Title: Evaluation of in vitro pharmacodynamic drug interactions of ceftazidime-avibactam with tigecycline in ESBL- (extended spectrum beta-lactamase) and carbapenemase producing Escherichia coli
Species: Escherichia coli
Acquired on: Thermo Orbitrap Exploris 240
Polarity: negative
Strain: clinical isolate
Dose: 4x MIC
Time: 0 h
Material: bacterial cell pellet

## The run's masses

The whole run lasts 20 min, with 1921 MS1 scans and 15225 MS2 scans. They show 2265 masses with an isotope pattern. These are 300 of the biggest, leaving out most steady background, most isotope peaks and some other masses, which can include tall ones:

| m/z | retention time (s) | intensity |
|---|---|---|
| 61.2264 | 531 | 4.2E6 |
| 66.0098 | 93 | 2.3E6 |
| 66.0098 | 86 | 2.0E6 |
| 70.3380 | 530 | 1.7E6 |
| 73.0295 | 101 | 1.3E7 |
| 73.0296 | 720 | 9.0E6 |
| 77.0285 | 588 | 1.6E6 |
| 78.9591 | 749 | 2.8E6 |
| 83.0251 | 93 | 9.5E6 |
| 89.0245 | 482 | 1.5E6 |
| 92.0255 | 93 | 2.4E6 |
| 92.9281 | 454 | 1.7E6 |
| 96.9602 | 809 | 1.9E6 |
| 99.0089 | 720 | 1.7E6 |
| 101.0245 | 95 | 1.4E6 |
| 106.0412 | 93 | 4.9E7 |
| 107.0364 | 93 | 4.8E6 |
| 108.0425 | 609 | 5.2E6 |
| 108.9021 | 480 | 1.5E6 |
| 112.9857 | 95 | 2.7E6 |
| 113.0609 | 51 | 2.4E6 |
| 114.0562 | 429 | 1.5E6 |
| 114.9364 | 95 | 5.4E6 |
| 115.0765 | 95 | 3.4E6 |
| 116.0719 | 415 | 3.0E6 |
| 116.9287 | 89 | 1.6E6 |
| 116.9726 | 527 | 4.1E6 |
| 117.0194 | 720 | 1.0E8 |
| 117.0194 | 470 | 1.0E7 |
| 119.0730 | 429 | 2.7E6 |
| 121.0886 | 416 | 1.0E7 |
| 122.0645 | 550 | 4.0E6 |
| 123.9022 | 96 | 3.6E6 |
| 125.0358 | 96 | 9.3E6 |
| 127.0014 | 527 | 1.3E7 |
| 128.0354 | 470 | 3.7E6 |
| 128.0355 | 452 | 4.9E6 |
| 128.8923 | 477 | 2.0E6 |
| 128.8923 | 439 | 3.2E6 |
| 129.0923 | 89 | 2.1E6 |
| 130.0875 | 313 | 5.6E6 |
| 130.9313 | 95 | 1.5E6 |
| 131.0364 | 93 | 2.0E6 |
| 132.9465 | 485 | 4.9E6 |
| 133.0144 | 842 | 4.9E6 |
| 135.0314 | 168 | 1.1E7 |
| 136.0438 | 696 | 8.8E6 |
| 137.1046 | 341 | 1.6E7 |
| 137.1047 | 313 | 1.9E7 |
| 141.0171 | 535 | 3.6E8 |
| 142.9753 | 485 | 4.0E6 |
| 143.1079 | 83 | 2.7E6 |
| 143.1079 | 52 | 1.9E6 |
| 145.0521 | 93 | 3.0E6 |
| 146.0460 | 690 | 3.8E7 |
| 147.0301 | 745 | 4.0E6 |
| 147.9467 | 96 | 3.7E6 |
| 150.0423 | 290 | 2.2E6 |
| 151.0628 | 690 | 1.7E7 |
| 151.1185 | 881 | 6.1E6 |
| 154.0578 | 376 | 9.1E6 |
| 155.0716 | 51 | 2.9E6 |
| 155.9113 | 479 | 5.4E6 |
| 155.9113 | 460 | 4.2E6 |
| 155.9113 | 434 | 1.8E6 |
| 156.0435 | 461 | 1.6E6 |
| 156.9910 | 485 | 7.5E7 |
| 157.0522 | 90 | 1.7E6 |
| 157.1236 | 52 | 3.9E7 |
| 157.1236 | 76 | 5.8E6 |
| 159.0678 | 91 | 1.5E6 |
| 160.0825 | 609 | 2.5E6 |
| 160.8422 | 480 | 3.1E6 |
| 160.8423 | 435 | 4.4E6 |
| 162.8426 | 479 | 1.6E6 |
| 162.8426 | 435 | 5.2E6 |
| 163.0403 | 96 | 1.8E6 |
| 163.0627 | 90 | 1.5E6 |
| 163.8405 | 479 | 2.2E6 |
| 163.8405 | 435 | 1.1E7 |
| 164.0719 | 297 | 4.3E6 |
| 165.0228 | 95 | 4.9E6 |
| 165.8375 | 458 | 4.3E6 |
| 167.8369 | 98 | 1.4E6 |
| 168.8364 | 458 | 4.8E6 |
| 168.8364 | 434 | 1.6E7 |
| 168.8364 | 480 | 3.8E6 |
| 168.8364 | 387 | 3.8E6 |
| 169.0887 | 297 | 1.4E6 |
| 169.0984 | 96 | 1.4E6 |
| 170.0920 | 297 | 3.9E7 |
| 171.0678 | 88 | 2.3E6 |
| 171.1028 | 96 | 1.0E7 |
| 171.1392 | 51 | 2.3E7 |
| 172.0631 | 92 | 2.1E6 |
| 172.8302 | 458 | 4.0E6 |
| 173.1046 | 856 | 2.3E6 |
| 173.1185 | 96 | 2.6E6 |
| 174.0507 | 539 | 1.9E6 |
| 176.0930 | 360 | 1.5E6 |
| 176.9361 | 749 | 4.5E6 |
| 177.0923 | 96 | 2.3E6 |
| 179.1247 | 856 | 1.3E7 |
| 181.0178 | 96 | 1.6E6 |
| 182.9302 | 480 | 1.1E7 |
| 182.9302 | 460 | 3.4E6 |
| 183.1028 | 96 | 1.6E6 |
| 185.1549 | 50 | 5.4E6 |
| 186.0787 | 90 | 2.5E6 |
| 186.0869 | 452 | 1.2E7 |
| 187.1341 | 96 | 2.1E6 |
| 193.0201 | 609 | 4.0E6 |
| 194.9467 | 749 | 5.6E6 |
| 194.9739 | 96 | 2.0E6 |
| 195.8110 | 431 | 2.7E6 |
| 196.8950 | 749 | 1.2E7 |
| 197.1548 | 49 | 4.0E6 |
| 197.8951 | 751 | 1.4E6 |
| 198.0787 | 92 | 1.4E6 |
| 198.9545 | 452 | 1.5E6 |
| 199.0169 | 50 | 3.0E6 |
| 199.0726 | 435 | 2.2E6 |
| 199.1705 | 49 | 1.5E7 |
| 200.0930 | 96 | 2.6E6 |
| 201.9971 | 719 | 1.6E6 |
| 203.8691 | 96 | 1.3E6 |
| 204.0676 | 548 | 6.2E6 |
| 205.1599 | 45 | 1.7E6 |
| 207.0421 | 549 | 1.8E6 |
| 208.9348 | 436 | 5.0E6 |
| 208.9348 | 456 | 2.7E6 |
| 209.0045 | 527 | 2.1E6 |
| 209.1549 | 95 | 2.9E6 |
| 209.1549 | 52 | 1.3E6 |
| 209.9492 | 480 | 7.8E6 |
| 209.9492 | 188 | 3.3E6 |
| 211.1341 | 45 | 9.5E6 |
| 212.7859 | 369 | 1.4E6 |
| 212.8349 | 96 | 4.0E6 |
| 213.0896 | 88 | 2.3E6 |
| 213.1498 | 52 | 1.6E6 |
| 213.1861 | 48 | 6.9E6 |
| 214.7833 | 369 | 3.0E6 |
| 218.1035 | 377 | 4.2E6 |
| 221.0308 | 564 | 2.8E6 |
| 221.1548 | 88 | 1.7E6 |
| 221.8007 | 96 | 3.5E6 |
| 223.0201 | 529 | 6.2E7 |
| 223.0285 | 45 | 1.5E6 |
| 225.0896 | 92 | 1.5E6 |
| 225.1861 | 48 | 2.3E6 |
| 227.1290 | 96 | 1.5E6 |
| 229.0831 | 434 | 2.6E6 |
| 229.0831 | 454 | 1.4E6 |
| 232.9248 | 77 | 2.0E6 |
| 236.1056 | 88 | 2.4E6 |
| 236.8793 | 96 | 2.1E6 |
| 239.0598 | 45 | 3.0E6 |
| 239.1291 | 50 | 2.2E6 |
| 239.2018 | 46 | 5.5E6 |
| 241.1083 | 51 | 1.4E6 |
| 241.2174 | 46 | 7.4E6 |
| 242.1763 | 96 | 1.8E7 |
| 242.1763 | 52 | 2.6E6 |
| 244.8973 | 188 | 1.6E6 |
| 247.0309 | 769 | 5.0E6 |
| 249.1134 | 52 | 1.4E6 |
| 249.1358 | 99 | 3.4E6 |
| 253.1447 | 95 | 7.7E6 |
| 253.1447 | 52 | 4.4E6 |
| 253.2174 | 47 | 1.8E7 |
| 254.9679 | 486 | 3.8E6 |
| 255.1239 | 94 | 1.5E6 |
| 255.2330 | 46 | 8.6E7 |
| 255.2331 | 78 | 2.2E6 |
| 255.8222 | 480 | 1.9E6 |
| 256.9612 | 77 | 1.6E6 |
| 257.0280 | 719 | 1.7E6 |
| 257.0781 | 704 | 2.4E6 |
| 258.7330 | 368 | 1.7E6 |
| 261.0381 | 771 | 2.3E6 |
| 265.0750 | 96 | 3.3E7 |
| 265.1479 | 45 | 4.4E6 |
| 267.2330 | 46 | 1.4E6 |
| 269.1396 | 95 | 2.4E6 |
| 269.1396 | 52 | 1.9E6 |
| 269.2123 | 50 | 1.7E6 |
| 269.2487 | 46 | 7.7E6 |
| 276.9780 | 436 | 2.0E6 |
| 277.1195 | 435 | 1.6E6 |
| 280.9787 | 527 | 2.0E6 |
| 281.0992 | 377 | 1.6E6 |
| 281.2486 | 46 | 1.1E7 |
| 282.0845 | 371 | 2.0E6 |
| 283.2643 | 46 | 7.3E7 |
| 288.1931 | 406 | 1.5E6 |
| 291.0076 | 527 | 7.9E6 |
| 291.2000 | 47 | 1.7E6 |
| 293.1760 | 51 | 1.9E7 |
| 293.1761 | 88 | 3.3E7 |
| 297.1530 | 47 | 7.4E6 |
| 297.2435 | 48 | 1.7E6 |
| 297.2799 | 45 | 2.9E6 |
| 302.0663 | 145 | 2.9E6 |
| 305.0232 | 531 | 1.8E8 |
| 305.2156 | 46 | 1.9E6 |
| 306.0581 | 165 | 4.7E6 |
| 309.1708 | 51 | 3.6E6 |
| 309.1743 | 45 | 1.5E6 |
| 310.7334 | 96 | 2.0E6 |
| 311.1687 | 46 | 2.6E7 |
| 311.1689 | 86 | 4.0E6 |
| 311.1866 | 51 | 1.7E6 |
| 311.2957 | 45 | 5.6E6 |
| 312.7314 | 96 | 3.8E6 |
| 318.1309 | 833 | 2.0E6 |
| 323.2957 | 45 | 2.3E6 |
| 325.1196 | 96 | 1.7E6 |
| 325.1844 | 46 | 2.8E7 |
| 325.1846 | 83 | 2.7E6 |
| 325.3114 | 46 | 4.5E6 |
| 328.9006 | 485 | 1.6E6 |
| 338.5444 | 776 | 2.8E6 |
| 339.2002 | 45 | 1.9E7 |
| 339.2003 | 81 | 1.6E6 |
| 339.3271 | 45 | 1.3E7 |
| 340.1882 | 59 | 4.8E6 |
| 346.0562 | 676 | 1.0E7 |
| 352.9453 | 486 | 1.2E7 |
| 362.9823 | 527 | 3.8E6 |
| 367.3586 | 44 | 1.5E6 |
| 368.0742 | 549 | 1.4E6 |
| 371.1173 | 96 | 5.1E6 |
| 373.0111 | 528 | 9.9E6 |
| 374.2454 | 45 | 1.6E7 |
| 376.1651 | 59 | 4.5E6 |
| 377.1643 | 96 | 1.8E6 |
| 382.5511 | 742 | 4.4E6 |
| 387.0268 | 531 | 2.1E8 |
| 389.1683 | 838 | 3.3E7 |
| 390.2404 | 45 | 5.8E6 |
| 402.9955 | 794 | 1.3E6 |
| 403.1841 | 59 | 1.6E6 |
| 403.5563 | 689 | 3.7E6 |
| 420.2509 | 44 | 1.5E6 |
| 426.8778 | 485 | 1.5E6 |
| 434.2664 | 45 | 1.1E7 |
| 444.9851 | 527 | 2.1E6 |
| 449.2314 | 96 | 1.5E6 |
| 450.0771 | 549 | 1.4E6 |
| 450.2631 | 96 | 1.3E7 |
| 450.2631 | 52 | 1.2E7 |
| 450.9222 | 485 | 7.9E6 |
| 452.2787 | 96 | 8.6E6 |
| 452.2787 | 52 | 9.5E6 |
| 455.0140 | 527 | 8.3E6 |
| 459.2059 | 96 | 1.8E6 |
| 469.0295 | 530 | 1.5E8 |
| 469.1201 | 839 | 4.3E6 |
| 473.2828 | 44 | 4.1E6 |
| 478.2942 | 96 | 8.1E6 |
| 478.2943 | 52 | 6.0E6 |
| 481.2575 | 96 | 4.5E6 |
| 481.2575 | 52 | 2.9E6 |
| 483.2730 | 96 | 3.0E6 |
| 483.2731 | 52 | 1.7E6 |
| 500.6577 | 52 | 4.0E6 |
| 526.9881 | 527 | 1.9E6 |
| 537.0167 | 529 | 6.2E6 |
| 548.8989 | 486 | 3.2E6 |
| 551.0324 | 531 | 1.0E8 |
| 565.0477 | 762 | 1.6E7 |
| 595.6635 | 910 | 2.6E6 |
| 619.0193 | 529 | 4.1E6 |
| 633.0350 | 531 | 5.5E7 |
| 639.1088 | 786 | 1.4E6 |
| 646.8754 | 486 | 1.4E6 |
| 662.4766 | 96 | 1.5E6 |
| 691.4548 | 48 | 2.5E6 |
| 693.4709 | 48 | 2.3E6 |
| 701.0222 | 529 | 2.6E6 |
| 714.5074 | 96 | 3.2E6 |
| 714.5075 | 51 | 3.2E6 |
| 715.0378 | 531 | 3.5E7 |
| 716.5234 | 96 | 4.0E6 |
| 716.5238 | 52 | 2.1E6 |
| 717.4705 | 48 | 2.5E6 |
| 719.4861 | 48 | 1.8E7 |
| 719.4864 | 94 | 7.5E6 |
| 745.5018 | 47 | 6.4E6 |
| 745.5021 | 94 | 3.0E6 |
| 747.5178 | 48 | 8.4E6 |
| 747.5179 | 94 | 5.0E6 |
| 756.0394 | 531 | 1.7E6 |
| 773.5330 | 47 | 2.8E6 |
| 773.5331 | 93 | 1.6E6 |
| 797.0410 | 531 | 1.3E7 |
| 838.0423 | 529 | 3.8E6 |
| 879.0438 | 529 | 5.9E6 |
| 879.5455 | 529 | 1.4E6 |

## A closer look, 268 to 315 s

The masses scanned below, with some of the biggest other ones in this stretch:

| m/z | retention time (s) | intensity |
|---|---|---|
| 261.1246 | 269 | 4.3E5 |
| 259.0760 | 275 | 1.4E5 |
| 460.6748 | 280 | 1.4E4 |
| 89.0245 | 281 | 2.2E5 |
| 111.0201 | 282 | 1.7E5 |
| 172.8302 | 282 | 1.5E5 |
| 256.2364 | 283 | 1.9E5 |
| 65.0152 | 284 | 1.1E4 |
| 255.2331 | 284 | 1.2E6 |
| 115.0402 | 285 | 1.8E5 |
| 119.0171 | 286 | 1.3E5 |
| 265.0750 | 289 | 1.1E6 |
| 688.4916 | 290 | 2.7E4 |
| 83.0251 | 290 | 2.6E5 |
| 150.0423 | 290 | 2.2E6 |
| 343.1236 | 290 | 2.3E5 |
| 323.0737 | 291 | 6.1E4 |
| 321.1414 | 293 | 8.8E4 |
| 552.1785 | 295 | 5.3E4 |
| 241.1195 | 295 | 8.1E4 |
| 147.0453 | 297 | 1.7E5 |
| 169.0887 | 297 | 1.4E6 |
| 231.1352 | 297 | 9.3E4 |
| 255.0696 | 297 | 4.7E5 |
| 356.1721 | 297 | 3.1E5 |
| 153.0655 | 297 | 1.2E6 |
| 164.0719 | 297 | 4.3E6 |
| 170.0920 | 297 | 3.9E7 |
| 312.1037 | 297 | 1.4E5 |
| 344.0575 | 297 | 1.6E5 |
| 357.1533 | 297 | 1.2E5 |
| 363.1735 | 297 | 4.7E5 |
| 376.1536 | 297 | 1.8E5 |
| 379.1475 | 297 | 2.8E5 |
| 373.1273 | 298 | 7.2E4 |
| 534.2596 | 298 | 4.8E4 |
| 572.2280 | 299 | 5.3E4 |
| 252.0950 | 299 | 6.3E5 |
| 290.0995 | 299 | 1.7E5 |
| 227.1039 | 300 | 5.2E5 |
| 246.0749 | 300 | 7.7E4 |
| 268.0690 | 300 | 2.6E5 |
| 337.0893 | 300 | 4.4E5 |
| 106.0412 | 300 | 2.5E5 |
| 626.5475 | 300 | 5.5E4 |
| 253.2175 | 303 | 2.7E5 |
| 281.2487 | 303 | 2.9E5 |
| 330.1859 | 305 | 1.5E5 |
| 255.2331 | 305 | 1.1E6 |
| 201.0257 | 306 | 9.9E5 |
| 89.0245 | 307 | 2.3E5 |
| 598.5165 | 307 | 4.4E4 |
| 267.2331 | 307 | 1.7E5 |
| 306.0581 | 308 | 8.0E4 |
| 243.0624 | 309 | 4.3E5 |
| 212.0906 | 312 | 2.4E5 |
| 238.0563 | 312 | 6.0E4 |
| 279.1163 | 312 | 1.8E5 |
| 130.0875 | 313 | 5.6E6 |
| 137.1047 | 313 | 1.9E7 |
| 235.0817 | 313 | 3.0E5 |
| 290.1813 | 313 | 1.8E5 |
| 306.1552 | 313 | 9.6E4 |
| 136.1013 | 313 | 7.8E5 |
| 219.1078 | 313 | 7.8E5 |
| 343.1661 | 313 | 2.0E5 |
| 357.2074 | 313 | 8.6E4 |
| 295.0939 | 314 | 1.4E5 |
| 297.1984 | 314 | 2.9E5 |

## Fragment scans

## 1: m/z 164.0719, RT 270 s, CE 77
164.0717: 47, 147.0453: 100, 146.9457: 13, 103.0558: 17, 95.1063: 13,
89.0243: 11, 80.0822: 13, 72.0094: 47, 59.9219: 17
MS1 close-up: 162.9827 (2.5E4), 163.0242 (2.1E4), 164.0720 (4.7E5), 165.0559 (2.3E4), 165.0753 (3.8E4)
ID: C9H11NO2, seen as [M-H]-; assigned to Phenylalanine, NC(Cc1ccccc1)C(=O)O. Estimated probability 0.93. Class: Carboxylic acids and derivatives.
Structure candidates for C9H11NO2 [M-H]-, most likely first:
- 0.93 Phenylalanine, NC(Cc1ccccc1)C(=O)O
- 0.07 something else
Peak assignments:
- 72.0094: C2H2NO2-
- 103.0558: C8H7-
- 147.0453: C9H7O2-
- 164.0717: precursor

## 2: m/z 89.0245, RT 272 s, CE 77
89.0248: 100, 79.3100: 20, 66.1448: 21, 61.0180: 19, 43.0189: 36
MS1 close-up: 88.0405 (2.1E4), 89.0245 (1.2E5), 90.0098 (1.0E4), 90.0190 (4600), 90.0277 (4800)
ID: Composition C3H5O3-; not identified further. This scan alone may not settle the call.

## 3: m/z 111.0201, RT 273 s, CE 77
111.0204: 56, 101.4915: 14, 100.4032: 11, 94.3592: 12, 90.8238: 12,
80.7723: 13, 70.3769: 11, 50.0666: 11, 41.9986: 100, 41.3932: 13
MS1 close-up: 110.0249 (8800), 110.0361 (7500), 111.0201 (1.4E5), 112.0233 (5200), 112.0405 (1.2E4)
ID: Composition C4H3N2O2-; not identified further. This scan alone may not settle the call. Estimated probability 0.98.
Peak assignments:
- 41.9986: CNO-
- 111.0204: precursor

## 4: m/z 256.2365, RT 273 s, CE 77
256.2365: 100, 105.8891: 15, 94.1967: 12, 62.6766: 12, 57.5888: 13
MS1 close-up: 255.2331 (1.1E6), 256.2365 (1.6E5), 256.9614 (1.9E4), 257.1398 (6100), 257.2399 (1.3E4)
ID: Tentative composition C16H31O2-. The selected precursor is its M+1 isotope peak.

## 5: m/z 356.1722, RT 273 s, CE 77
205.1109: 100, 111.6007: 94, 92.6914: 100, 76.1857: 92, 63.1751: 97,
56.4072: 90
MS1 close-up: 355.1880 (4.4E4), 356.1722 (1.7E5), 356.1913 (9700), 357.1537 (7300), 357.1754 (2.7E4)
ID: Tentative composition C17H26NO7-. This scan alone may not settle the call. Much of the strong signal is not assigned to this ion.

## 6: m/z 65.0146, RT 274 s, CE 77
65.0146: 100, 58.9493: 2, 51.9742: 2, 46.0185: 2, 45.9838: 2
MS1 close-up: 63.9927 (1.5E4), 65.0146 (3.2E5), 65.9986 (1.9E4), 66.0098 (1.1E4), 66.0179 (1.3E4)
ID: Likely formula C3H2N2 ([M-H]-, ion C3HN2-).

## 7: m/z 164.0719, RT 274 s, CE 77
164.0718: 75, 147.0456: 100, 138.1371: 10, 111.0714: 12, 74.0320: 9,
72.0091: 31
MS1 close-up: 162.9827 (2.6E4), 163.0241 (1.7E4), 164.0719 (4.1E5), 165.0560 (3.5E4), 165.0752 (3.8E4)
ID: Likely formula C9H11NO2 ([M-H]-, ion C9H10NO2-). Estimated probability 0.98.
Structure candidates for C9H11NO2 [M-H]-, most likely first:
- 0.36 Phenylalanine, NC(Cc1ccccc1)C(=O)O
- 0.64 something else
Peak assignments:
- 72.0091: C2H2NO2-
- 147.0456: C9H7O2-
- 164.0718: precursor

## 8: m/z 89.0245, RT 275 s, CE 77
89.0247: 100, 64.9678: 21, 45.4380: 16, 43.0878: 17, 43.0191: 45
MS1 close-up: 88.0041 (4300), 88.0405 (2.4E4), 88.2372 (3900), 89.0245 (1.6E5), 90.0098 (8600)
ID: Composition C3H5O3-; not identified further. This scan alone may not settle the call.

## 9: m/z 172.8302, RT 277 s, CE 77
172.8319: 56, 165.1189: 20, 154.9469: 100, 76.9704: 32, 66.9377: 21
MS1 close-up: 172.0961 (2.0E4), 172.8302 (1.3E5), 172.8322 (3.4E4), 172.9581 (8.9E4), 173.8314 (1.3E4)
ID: Reads as inorganic or metal-containing ion. Estimated probability 0.65. The spectrum may be mixed.

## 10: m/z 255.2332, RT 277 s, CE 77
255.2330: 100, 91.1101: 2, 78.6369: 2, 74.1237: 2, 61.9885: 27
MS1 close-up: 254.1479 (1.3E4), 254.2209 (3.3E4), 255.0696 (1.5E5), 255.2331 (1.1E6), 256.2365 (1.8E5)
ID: Composition C16H31O2-; not identified further. This scan alone may not settle the call.

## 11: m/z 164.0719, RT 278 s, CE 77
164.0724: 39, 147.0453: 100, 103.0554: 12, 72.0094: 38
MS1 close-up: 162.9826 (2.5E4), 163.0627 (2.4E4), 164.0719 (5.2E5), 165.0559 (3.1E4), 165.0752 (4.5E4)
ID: C9H11NO2, seen as [M-H]-; assigned to Phenylalanine, NC(Cc1ccccc1)C(=O)O. Estimated probability 0.97. Class: Carboxylic acids and derivatives.
Structure candidates for C9H11NO2 [M-H]-, most likely first:
- 0.97 Phenylalanine, NC(Cc1ccccc1)C(=O)O
- 0.03 something else
Peak assignments:
- 72.0094: C2H2NO2-
- 103.0554: C8H7-
- 147.0453: C9H7O2-
- 164.0724: precursor

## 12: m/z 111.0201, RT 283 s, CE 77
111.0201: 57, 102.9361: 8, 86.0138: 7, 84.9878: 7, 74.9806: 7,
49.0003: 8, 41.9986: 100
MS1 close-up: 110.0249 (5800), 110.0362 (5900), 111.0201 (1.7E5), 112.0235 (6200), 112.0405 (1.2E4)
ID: Composition C4H3N2O2-; not identified further. Estimated probability 0.99.
Peak assignments:
- 41.9986: CNO-
- 111.0201: precursor

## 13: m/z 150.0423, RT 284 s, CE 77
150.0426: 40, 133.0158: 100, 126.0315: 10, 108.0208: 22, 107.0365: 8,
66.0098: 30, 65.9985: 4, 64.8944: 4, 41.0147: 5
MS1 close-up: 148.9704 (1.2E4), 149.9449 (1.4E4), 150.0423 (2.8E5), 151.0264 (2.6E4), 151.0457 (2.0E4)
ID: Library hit: guanine; C5H5N5O; [M-H]-; Nc1nc(=O)c2[nH]cnc2[nH]1. No standard was run, so an isomer is possible. Belongs to Organoheterocyclic compounds / Imidazopyrimidines.
Peak assignments:
- 107.0365: C4H3N4-
- 108.0208: C4H2N3O-
- 150.0426: precursor

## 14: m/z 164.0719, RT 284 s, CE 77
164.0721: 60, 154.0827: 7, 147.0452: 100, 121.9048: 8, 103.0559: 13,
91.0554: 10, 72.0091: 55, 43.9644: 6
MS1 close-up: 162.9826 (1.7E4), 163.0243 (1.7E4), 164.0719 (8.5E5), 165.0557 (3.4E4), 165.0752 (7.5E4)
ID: C9H11NO2, seen as [M-H]-; assigned to Phenylalanine, NC(Cc1ccccc1)C(=O)O. Estimated probability 0.96. Class: Carboxylic acids and derivatives.
Structure candidates for C9H11NO2 [M-H]-, most likely first:
- 0.96 Phenylalanine, NC(Cc1ccccc1)C(=O)O
- 0.04 something else
Peak assignments:
- 72.0091: C2H2NO2-
- 91.0554: C7H7- (piece *Cc1ccccc1)
- 103.0559: C8H7-
- 147.0452: C9H7O2-
- 164.0721: precursor

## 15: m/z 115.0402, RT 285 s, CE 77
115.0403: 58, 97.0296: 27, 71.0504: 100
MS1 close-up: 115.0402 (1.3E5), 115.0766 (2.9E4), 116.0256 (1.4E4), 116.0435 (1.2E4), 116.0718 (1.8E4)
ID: Likely formula C5H8O3 ([M-H]-, ion C5H7O3-). Estimated probability 0.97.
Structure candidates for C5H8O3 [M-H]-, most likely first:
- 0.13 Levulinic acid, CC(=O)CCC(=O)O
- 0.12 5-oxopentanoate, O=CCCCC(=O)O
- 0.04 3-Oxopentanoic acid, CCC(=O)CC(=O)O
- 0.71 something else
Peak assignments:
- 71.0504: C4H7O-
- 97.0296: C5H5O2-
- 115.0403: precursor

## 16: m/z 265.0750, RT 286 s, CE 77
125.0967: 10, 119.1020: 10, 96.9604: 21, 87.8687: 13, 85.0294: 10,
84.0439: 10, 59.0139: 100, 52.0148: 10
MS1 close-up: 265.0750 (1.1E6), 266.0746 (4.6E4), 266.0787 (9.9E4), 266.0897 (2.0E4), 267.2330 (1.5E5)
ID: Likely formula C10H18O6S ([M-H]-, ion C10H17O6S-). This scan alone may not settle the call. Estimated probability 0.72.
Peak assignments:
- 59.0139: C2H3O2-
- 85.0294: C4H5O2-
- 96.9604: HO4S-
- 125.0967: C8H13O-

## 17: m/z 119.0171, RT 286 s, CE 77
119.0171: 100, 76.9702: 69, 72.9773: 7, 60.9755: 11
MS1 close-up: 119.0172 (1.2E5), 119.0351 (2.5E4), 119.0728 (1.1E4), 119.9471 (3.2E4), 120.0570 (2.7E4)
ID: Composition C4H7O2S-; not identified further. This scan alone may not settle the call. Estimated probability 0.95.
Peak assignments:
- 60.9755: CHOS-
- 76.9702: CHO2S-
- 119.0171: precursor

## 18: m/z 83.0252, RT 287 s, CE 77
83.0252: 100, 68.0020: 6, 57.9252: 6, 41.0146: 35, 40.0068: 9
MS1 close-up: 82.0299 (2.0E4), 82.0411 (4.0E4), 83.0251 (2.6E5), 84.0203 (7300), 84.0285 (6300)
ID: Likely formula C3H4N2O ([M-H]-, ion C3H3N2O-). Estimated probability 0.98.
Structure candidates for C3H4N2O [M-H]-, most likely first:
- 0.43 N-cyanoacetamide, CC(=O)NC#N
- 0.57 something else
Peak assignments:
- 68.0020: C2N2O-•
- 83.0252: precursor

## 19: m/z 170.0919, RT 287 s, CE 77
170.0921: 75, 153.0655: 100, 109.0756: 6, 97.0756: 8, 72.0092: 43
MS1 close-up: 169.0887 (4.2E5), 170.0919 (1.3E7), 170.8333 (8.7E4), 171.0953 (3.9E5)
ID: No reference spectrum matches. No confident formula. Losses from the precursor: NH3 to 153.0655.

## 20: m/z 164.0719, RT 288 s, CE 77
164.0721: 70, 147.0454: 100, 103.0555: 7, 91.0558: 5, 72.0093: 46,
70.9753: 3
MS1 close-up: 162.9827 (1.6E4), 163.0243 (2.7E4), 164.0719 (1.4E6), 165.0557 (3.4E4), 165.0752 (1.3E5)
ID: C9H11NO2, seen as [M-H]-; assigned to Phenylalanine, NC(Cc1ccccc1)C(=O)O. Estimated probability 0.97. Class: Carboxylic acids and derivatives.
Structure candidates for C9H11NO2 [M-H]-, most likely first:
- 0.97 Phenylalanine, NC(Cc1ccccc1)C(=O)O
- 0.03 something else
Peak assignments:
- 72.0093: C2H2NO2-
- 91.0558: C7H7- (piece *Cc1ccccc1)
- 103.0555: C8H7-
- 147.0454: C9H7O2-
- 164.0721: precursor

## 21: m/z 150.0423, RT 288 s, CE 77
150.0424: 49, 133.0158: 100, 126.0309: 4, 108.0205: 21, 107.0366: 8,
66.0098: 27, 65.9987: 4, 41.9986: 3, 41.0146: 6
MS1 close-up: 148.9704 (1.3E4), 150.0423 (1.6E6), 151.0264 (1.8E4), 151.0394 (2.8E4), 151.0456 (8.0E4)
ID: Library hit: guanine; C5H5N5O; [M-H]-; Nc1nc(=O)c2[nH]cnc2[nH]1. Class: Organoheterocyclic compounds > Imidazopyrimidines.
Peak assignments:
- 107.0366: C4H3N4-
- 108.0205: C4H2N3O-
- 150.0424: precursor

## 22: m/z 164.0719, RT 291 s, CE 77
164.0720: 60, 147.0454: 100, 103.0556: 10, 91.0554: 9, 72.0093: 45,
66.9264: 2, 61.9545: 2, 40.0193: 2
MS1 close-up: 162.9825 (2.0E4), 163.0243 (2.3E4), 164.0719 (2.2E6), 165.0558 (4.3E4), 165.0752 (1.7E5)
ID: C9H11NO2, seen as [M-H]-; assigned to Phenylalanine, NC(Cc1ccccc1)C(=O)O. Estimated probability 0.97. Class: Carboxylic acids and derivatives.
Structure candidates for C9H11NO2 [M-H]-, most likely first:
- 0.97 Phenylalanine, NC(Cc1ccccc1)C(=O)O
- 0.03 something else
Peak assignments:
- 72.0093: C2H2NO2-
- 91.0554: C7H7- (piece *Cc1ccccc1)
- 103.0556: C8H7-
- 147.0454: C9H7O2-
- 164.0720: precursor

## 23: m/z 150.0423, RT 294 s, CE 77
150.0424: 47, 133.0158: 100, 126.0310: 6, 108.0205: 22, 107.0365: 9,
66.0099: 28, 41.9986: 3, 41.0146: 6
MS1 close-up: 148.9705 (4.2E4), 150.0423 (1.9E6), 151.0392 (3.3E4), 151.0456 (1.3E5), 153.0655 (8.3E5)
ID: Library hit: guanine; C5H5N5O; [M-H]-; Nc1nc(=O)c2[nH]cnc2[nH]1. Regioisomers cannot be ruled out by MS2. Compound class: Organoheterocyclic compounds > Imidazopyrimidines.
Peak assignments:
- 107.0365: C4H3N4-
- 108.0205: C4H2N3O-
- 150.0424: precursor

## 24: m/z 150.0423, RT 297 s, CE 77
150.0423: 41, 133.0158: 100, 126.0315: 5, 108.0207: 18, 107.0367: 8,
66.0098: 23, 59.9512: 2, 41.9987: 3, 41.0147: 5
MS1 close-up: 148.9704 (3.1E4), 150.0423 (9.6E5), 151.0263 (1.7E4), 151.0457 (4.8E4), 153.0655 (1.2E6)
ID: Level 2: guanine | C5H5N5O | [M-H]- | Nc1nc(=O)c2[nH]cnc2[nH]1 No standard was run, so an isomer is possible. Class: Organoheterocyclic compounds > Imidazopyrimidines.
Peak assignments:
- 107.0367: C4H3N4-
- 108.0207: C4H2N3O-
- 150.0423: precursor

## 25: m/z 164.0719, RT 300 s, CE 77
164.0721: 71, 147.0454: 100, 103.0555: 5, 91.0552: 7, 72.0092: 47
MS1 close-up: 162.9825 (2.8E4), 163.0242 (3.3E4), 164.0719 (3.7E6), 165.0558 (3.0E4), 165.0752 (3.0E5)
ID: C9H11NO2, seen as [M-H]-; assigned to Phenylalanine, NC(Cc1ccccc1)C(=O)O. Estimated probability 0.97. Class: Carboxylic acids and derivatives.
Structure candidates for C9H11NO2 [M-H]-, most likely first:
- 0.97 Phenylalanine, NC(Cc1ccccc1)C(=O)O
- 0.03 something else
Peak assignments:
- 72.0092: C2H2NO2-
- 91.0552: C7H7- (piece *Cc1ccccc1)
- 103.0555: C8H7-
- 147.0454: C9H7O2-
- 164.0721: precursor

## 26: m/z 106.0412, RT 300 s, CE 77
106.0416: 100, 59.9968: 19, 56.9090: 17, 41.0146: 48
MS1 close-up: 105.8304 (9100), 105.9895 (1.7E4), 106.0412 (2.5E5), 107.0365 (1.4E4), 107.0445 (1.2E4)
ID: Composition C5H4N3-; not identified further. Estimated probability 0.94.

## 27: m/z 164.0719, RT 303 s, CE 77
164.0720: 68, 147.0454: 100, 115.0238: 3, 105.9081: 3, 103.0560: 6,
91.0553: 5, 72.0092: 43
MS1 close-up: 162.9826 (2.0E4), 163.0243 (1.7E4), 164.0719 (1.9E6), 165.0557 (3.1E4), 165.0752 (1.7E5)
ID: C9H11NO2, seen as [M-H]-; assigned to Phenylalanine, NC(Cc1ccccc1)C(=O)O. Estimated probability 0.97. Class: Carboxylic acids and derivatives.
Structure candidates for C9H11NO2 [M-H]-, most likely first:
- 0.97 Phenylalanine, NC(Cc1ccccc1)C(=O)O
- 0.03 something else
Peak assignments:
- 72.0092: C2H2NO2-
- 91.0553: C7H7- (piece *Cc1ccccc1)
- 103.0560: C8H7-
- 147.0454: C9H7O2-
- 164.0720: precursor

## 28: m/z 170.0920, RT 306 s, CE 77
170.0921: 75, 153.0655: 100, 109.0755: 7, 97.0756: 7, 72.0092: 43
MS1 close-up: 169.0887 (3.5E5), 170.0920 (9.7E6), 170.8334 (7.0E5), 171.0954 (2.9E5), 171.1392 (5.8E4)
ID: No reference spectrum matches. No confident formula. Losses from the precursor: NH3 to 153.0655.

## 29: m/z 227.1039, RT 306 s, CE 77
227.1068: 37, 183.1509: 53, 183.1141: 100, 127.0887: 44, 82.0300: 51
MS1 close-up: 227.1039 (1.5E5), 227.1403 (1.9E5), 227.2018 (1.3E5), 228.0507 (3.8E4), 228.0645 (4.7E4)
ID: [M-H]- of C10H16N2O4; probably Pyroglutamylvaline, CC(C)C(NC(=O)C1CCC(=O)N1)C(=O)O or a near isomer. Estimated probability 0.82. Class: Carboxylic acids and derivatives. The spectrum may be mixed.
Peak assignments:
- 82.0300: C4H4NO-
- 127.0887: C6H11N2O-
- 183.1141: C9H15N2O2-

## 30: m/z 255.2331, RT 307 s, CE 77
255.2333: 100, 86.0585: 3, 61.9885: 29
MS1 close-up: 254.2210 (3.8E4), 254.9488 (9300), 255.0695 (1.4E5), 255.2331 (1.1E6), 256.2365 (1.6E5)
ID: Composition C16H31O2-; not identified further. This scan alone may not settle the call.

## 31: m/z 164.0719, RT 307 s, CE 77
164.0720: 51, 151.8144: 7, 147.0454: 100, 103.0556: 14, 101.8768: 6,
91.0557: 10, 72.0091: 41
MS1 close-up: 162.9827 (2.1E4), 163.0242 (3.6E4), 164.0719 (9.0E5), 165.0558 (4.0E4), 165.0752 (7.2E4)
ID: C9H11NO2, seen as [M-H]-; assigned to Phenylalanine, NC(Cc1ccccc1)C(=O)O. Estimated probability 0.97. Class: Carboxylic acids and derivatives.
Structure candidates for C9H11NO2 [M-H]-, most likely first:
- 0.97 Phenylalanine, NC(Cc1ccccc1)C(=O)O
- 0.03 something else
Peak assignments:
- 72.0091: C2H2NO2-
- 91.0557: C7H7- (piece *Cc1ccccc1)
- 103.0556: C8H7-
- 147.0454: C9H7O2-
- 164.0720: precursor

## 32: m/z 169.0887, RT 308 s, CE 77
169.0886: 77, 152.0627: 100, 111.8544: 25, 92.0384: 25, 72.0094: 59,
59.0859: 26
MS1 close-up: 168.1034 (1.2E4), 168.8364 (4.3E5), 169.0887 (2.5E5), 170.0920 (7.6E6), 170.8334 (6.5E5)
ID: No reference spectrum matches. No confident formula. Losses from the precursor: NH3 to 152.0627. The spectrum may be mixed.

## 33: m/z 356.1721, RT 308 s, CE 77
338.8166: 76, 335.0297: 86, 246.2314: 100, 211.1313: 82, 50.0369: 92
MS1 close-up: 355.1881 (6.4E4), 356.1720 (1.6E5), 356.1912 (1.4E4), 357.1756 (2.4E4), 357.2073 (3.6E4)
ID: Tentative composition C17H26NO7-. This scan alone may not settle the call. Much of the strong signal is not assigned to this ion.

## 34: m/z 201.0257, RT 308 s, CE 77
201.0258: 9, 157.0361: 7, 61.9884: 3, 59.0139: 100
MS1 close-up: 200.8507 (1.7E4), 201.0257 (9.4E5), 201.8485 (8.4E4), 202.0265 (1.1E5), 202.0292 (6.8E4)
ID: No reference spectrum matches. Ranked ion formulas (unconfirmed): C5H13O4S2-, score 0.12.

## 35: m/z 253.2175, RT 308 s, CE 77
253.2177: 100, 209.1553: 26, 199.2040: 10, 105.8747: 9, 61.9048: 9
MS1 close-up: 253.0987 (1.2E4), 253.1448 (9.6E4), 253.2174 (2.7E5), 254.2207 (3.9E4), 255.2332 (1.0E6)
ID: Likely formula C16H30O2 ([M-H]-, ion C16H29O2-).

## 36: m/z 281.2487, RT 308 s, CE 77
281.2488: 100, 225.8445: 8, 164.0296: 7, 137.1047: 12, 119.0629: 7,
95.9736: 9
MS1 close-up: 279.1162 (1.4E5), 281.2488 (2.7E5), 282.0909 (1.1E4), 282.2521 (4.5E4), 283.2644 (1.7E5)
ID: Tentative composition C18H33O2-.

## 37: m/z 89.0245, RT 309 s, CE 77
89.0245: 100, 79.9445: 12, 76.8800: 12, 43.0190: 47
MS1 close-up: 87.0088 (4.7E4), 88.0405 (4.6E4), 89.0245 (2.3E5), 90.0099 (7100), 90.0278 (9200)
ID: Composition C3H5O3-; not identified further. May be an in-source fragment. Estimated probability 1.00.
Peak assignments:
- 43.0190: C2H3O-
- 89.0245: precursor

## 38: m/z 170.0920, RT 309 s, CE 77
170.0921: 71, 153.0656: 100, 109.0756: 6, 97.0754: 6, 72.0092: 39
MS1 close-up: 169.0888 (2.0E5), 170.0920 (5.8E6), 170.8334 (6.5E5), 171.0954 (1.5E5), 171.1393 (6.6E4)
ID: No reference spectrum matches. No confident formula. Losses from the precursor: NH3 to 153.0656.

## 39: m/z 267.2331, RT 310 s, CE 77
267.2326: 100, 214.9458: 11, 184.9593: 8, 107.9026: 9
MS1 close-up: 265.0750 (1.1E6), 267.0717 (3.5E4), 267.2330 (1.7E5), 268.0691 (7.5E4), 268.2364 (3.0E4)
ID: Tentative composition C17H31O2-.

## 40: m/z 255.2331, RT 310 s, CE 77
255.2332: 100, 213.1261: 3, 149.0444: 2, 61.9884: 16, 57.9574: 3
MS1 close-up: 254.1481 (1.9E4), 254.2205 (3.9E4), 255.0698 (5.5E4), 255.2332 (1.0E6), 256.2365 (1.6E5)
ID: Tentative composition C16H31O2-.

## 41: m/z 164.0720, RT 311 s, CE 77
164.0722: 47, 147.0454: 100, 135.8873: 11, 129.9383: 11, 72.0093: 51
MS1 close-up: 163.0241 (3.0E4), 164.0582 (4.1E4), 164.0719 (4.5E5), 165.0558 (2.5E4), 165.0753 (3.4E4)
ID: Tentatively Phenylalanine, NC(Cc1ccccc1)C(=O)O or a related isomer (C9H11NO2, [M-H]-). Estimated probability 0.52.
Structure candidates for C9H11NO2 [M-H]-, most likely first:
- 0.41 Phenylalanine, NC(Cc1ccccc1)C(=O)O
- 0.59 something else
Peak assignments:
- 72.0093: C2H2NO2-
- 147.0454: C9H7O2-
- 164.0722: precursor

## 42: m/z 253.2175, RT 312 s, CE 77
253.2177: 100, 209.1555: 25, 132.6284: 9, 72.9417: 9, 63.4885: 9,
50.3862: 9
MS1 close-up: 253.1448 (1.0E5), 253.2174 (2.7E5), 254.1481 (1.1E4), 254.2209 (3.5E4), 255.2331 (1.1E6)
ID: Composition C16H29O2-; not identified further. This scan alone may not settle the call.

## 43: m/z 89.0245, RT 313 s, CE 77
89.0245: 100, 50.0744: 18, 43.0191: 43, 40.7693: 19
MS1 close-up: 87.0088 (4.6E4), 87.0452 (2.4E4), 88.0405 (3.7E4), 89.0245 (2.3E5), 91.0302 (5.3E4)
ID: Composition C3H5O3-; not identified further. This scan alone may not settle the call. Estimated probability 0.98.
Peak assignments:
- 43.0191: C2H3O-
- 89.0245: precursor

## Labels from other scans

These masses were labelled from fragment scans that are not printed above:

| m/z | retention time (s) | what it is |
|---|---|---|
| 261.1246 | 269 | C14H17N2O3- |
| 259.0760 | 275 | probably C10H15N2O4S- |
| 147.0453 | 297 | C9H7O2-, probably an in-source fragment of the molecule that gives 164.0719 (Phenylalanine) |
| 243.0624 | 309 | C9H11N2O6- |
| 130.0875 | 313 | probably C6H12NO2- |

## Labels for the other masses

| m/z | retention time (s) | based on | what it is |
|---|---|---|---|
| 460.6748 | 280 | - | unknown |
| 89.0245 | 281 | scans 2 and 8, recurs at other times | probably C3H5O3- (perhaps background, or a peak's tail) |
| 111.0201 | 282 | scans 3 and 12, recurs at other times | probably C4H3N2O2- (perhaps background, or a peak's tail) |
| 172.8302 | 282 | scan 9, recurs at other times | probably an inorganic or metal-containing ion (perhaps background, or a peak's tail) |
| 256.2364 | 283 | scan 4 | perhaps an isotope peak of C16H31O2- |
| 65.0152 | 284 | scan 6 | probably C3H2N2 [M-H]- |
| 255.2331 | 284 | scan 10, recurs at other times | probably C16H31O2- (perhaps background, or a peak's tail) |
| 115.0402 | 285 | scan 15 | probably C5H8O3 [M-H]- |
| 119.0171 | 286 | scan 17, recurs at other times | probably C4H7O2S- (perhaps background, or a peak's tail) |
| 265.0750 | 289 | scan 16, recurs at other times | probably C10H18O6S [M-H]- (perhaps background, or a peak's tail) |
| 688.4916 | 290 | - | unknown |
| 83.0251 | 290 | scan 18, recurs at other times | probably C3H4N2O [M-H]- (perhaps background, or a peak's tail) |
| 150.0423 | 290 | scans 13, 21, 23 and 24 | putatively guanine, C5H5N5O [M-H]- |
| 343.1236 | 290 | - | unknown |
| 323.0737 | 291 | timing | probably [2M+Na-2H]- of the molecule that gives 150.0423 (putatively guanine) |
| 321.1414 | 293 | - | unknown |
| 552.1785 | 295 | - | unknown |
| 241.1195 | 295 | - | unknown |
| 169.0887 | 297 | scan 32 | unknown |
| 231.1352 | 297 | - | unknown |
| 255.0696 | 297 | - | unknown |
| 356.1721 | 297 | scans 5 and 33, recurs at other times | tentatively C17H26NO7- (the spectrum may be mixed) (perhaps background, or a peak's tail) |
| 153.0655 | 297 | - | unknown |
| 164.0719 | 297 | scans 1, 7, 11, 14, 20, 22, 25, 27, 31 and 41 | Phenylalanine, C9H11NO2 [M-H]- |
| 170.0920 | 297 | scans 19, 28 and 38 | unknown |
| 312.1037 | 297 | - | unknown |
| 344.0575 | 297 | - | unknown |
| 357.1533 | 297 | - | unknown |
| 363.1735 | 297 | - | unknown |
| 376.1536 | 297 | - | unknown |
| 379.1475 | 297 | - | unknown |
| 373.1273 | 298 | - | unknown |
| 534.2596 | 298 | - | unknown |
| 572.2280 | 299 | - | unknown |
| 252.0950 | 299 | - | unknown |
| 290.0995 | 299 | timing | probably [M+NO3]- of the molecule that gives 227.1039 (likely Pyroglutamylvaline or an isomer) |
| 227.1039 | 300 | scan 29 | likely Pyroglutamylvaline or an isomer, C10H16N2O4 [M-H]- (the spectrum may be mixed) |
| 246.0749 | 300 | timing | probably [M-H+CH3COONa]- of the molecule that gives 164.0719 (Phenylalanine) |
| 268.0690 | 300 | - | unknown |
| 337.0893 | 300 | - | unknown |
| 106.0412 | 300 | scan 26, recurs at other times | C5H4N3- (perhaps background, or a peak's tail) |
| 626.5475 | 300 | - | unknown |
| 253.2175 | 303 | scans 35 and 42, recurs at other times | probably C16H30O2 [M-H]- (perhaps background, or a peak's tail) |
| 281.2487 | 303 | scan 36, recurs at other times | tentatively C18H33O2- (perhaps background, or a peak's tail) |
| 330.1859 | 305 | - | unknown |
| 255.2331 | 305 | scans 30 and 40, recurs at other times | probably C16H31O2- (perhaps background, or a peak's tail) |
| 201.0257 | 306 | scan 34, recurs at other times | unknown (perhaps background, or a peak's tail) |
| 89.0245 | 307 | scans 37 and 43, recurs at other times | C3H5O3- (perhaps background, or a peak's tail) |
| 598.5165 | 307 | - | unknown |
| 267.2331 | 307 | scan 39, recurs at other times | tentatively C17H31O2- (perhaps background, or a peak's tail) |
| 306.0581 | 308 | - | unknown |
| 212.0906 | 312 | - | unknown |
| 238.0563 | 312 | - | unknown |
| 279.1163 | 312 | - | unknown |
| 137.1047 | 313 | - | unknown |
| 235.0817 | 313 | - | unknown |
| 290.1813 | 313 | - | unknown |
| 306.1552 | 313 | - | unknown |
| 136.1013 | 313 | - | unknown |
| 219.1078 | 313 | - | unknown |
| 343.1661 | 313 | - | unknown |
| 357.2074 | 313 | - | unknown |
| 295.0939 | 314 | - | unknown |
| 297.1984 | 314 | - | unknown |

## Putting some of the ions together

- At 290 s, 2 masses probably come from one molecule, putatively guanine (C5H5N5O): 150.0423 [M-H]- and 323.0737 [2M+Na-2H]-.
- At 297 s, 3 masses probably come from one molecule, Phenylalanine (C9H11NO2): 164.0719 [M-H]-, 246.0749 [M-H+CH3COONa]- and 147.0453 fragment.
- At 300 s, 2 masses probably come from one molecule, likely Pyroglutamylvaline or an isomer (C10H16N2O4): 227.1039 [M-H]- and 290.0995 [M+NO3]-.